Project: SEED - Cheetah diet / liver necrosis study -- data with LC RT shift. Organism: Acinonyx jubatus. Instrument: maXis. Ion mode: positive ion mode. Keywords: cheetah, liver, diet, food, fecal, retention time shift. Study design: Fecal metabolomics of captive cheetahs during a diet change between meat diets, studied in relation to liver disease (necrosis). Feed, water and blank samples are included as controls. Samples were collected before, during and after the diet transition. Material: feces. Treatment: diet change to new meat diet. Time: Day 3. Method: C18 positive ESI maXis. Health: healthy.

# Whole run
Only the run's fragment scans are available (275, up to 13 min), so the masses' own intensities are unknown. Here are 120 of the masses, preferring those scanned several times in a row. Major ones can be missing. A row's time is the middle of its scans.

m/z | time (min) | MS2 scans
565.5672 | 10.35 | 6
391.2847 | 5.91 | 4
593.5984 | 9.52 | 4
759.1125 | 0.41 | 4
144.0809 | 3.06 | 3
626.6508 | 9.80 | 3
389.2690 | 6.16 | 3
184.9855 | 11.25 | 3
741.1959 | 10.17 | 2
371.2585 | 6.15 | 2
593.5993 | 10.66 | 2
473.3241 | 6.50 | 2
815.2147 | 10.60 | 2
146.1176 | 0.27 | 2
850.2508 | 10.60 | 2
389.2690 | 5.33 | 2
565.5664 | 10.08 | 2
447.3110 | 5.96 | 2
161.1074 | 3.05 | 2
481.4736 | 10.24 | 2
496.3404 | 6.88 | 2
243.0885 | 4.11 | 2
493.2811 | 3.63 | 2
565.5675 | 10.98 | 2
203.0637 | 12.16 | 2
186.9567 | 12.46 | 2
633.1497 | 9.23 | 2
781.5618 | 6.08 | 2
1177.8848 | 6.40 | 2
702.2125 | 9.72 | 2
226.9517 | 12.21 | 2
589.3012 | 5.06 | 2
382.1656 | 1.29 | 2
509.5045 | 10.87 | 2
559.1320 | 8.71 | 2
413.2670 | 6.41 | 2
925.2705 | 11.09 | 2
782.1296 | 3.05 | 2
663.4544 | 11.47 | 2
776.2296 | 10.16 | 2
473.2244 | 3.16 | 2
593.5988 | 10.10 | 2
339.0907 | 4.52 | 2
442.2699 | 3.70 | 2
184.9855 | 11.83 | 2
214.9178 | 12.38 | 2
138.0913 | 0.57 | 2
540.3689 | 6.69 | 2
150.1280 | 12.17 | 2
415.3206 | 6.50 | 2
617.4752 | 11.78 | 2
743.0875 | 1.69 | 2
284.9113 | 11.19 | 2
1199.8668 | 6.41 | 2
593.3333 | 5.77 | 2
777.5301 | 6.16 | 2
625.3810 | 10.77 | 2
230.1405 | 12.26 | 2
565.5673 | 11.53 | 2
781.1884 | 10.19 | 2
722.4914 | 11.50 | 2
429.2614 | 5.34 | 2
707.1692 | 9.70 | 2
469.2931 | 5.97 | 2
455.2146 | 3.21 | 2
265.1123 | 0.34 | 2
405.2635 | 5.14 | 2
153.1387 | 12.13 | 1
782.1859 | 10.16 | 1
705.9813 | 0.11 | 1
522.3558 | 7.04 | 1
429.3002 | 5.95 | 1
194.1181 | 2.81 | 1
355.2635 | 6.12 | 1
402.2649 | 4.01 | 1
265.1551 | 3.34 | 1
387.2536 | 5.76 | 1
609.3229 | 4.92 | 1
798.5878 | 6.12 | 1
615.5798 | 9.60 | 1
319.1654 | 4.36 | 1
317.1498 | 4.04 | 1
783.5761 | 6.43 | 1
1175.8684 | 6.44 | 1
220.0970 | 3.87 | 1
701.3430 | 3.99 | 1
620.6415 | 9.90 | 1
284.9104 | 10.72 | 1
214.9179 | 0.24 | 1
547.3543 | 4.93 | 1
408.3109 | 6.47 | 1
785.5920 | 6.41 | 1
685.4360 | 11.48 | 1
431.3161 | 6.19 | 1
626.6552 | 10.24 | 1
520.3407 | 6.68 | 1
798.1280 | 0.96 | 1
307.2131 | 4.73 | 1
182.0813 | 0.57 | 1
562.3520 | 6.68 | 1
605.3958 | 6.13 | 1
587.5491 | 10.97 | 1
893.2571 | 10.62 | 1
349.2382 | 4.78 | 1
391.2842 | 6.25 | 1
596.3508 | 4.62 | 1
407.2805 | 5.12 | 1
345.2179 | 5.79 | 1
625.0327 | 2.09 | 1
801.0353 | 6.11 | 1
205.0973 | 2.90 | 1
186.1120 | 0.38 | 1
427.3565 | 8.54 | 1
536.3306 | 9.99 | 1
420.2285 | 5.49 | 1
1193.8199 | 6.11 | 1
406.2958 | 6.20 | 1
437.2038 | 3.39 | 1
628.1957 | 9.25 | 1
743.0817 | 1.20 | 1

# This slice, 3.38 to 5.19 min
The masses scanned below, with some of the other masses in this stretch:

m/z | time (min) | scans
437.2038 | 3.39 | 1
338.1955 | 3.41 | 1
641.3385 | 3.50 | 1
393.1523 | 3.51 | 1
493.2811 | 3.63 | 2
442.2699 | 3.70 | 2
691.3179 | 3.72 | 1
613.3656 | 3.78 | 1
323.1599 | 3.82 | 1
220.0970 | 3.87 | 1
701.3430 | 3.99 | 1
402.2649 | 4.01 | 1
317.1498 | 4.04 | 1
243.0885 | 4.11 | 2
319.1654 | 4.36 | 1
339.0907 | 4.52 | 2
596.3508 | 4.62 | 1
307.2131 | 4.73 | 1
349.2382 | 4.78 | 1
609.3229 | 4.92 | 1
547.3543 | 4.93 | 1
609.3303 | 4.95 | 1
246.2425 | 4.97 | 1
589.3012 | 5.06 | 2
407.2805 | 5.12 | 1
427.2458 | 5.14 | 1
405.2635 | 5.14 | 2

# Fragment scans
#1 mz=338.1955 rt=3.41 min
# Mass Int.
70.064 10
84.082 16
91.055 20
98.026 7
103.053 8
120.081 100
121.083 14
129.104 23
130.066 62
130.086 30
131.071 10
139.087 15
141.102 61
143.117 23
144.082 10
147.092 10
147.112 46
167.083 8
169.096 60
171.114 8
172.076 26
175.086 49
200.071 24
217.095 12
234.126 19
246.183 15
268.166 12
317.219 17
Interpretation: Fragments with one fitting formula: 147.112 C6H15N2O2+, 141.102 C7H13N2O+, 130.086 C6H12NO2+, 120.081 C8H10N+, 91.055 C7H7+. Possible markers: 120.081 (phenylalanine immonium), 91.055 (benzyl or tropylium).

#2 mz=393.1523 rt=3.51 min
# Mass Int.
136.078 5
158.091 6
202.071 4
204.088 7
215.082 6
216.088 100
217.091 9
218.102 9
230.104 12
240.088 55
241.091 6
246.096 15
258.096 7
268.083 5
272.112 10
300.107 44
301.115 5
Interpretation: Fragment formulas: 240.088 C12H10N5O+, 230.104 C11H12N5O+, 218.102 C9H16NO5+, 216.088 C10H10N5O+. [M+H]+ of C16H20N6O6; best candidate, uncertain: COC(=O)NC(C(=O)OC)C(O)Cc1c(C)nc2n(C)c3nc[nH]c3c(=O)n12.
Ranked candidates for C16H20N6O6 [M+H]+: COC(=O)NC(C(=O)OC)C(O)Cc1c(C)nc2n(C)c3nc[nH]c3c(=O)n12: 0.65; COC(=O)NC(CC(O)c1c(C)nc2n(C)c3nc[nH]c3c(=O)n12)C(=O)OC (in silico): 0.03; other: 0.32

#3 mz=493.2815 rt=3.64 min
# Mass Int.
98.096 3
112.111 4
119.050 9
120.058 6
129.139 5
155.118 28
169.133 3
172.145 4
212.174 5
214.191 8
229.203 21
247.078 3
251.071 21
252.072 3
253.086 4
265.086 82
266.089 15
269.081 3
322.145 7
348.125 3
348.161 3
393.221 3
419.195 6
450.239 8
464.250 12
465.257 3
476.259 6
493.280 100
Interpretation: Assigned product ions: 265.086 C17H13O3+, 251.071 C16H11O3+, 155.118 C8H15N2O+. [M+H]+ of C28H36N4O4; a weak lead is O=C1C2c3cc(ccc3OC2c2ccc(O)cc2)C2CC(O)=NCCCN1CCCCNCCCN2 or something close to it.
Ranked candidates for C28H36N4O4 [M+H]+: O=C1C2c3cc(ccc3OC2c2ccc(O)cc2)C2CC(O)=NCCCN1CCCCNCCCN2: 0.35; O=C1CC2NCCCNCCCCN(CCCN1)C(=O)C=Cc1ccc(O)c(c1)Oc1ccc2cc1: 0.12; O=C1CC2NCCCNCCCCN(CCCN1)C(=O)C1c3c(cccc32)OC1c1ccc(O)cc1: 0.11; O=C1CC2NCCCCNCCCN(CCCN1)C(=O)C1c3cc2ccc3OC1c1ccc(O)cc1: 0.06; other: 0.36

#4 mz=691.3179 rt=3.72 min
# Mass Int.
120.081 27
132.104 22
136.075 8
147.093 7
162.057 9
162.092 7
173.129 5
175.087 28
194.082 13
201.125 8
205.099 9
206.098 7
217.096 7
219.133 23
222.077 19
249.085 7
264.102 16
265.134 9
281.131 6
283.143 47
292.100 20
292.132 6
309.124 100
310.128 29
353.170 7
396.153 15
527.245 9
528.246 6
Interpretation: Peaks explained: 309.124 C18H17N2O3+, 283.143 C17H19N2O2+. Ion formula probably C33H47N4O12+.

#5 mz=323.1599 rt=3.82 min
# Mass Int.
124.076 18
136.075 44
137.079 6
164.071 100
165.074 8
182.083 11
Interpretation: Ion formula probably C16H23N2O5+.

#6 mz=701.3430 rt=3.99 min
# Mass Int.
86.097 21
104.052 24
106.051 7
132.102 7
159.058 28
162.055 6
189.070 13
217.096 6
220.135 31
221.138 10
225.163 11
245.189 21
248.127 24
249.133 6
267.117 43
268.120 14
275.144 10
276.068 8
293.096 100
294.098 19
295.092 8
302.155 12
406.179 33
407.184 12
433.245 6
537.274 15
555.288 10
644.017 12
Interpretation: Fragments with one fitting formula: 132.102 C6H14NO2+, 86.097 C5H12N+. Possible markers: 86.097 (leucine or isoleucine immonium).

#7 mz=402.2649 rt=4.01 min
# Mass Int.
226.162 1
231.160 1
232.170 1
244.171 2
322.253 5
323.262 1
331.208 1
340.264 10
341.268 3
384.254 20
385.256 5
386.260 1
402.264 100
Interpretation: Precursor loses H2O to 384.254. Fragment formulas: 384.254 C24H34NO3+, 340.264 C23H34NO+, 322.253 C23H32N+. Ion C24H36NO4+, likely [M+H]+ of C24H35NO4; structure open.

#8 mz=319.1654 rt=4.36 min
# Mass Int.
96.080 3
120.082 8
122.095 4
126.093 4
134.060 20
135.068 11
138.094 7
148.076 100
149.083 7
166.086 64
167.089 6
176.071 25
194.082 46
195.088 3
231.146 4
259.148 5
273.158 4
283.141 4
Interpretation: Fragments: 194.082 C10H12NO3+, 166.086 C9H12NO2+, 148.076 C9H10NO+. Ion C17H23N2O4+, likely [M+H]+ of C17H22N2O4; structure open.

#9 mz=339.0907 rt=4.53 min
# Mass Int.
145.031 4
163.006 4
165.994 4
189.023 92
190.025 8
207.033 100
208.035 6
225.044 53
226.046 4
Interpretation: Reads as siloxane background ion.

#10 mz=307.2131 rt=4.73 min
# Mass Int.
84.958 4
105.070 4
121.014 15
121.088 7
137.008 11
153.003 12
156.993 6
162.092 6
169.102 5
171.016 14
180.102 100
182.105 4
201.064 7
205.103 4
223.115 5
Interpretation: Tentative formulas, best first: C16H27N4O2+ 0.15.

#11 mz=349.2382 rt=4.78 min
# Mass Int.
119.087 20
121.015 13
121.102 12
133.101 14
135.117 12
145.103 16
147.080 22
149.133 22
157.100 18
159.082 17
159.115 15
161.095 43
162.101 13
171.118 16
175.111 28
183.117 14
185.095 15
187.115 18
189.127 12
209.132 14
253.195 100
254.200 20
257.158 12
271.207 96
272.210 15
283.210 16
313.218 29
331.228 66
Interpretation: Precursor loses H2O to 331.228, 2 H2O to 313.218. Ion formula C21H33O4+; adduct and structure open. A better scan would help confirm this.

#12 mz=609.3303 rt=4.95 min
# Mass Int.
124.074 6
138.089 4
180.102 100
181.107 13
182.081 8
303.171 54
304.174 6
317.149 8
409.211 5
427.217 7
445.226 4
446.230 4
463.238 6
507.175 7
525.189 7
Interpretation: Peaks explained: 463.238 C31H31N2O2+, 303.171 C17H23N2O3+, 182.081 C9H12NO3+, 180.102 C10H14NO2+. Ion C33H45N4O7+, likely [M+H]+ of C33H44N4O7; structure open.

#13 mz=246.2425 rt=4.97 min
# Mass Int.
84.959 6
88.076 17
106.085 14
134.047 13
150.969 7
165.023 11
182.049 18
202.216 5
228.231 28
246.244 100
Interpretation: Precursor loses H2O to 228.231. Fragments with one fitting formula: 88.076 C4H10NO+.

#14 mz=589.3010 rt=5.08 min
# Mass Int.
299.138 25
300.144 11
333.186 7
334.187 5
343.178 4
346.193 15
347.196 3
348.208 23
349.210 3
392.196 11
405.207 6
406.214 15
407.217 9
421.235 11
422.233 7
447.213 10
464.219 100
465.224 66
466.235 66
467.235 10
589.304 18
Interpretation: Fragments: 348.208 C22H26N3O+, 299.138 C17H19N2O3+. Ion C33H41N4O6+, likely [M+H]+ of C33H40N4O6; structure open.
Ranked candidates for C33H40N4O6 [M+H]+: CC=C1C(=CC2=NC(=Cc3[nH]c(CC4NC(=O)C(CC)=C4C)c(C)c3CCC(=O)O)C(CCC(=O)O)=C2C)NC(=O)C1C (in silico): 0.13; other: 0.87

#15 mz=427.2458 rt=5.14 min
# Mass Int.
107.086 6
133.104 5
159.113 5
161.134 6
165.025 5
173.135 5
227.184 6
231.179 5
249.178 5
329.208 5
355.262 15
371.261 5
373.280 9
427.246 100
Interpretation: Ion formula probably C24H36NaO5+. A better scan would help confirm this.

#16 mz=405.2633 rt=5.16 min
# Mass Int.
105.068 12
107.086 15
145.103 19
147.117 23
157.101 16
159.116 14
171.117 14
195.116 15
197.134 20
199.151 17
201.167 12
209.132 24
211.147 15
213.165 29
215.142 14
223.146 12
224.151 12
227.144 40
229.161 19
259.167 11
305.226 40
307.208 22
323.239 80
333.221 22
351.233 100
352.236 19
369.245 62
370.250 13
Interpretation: Assigned product ions: 305.226 C23H29+, 213.165 C16H21+. Ion C24H37O5+, likely [M+H]+ of C24H36O5; structure open.

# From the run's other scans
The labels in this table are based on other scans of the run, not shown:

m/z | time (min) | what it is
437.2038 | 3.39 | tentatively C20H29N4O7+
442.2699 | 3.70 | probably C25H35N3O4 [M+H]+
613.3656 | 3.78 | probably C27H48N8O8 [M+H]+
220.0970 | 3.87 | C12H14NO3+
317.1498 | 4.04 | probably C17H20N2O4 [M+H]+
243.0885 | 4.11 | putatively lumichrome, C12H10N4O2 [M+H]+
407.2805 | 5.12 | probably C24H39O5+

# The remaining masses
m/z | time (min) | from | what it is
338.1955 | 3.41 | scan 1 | not assigned
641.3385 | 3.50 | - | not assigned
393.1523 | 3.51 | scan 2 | tentatively COC(=O)NC(C(=O)OC)C(O)Cc1c(C)nc2n(C)c3nc[nH]c3c(=O)n12, C16H20N6O6 [M+H]+
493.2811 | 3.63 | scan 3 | tentatively O=C1C2c3cc(ccc3OC2c2ccc(O)cc2)C2CC(O)=NCCCN1CCCCNCCCN2 or an isomer, C28H36N4O4 [M+H]+
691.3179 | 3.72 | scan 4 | tentatively C33H47N4O12+
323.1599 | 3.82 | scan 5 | tentatively C16H23N2O5+
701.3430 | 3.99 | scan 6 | not assigned
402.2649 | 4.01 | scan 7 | probably C24H35NO4 [M+H]+
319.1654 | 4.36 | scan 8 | probably C17H22N2O4 [M+H]+
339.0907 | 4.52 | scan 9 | probably a siloxane background ion
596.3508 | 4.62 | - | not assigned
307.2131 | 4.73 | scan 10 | not assigned
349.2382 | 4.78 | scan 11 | probably C21H33O4+
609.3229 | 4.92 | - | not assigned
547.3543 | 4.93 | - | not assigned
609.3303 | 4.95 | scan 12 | probably C33H44N4O7 [M+H]+
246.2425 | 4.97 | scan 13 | not assigned
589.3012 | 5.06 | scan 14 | probably C33H40N4O6 [M+H]+
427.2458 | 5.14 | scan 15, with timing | probably [M+Na]+ of the molecule that gives 405.2635 (C24H36O5)
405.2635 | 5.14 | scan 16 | probably C24H36O5 [M+H]+

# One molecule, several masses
- At 5.14 min, 2 masses probably come from one molecule, C24H36O5: 405.2635 [M+H]+ and 427.2458 [M+Na]+.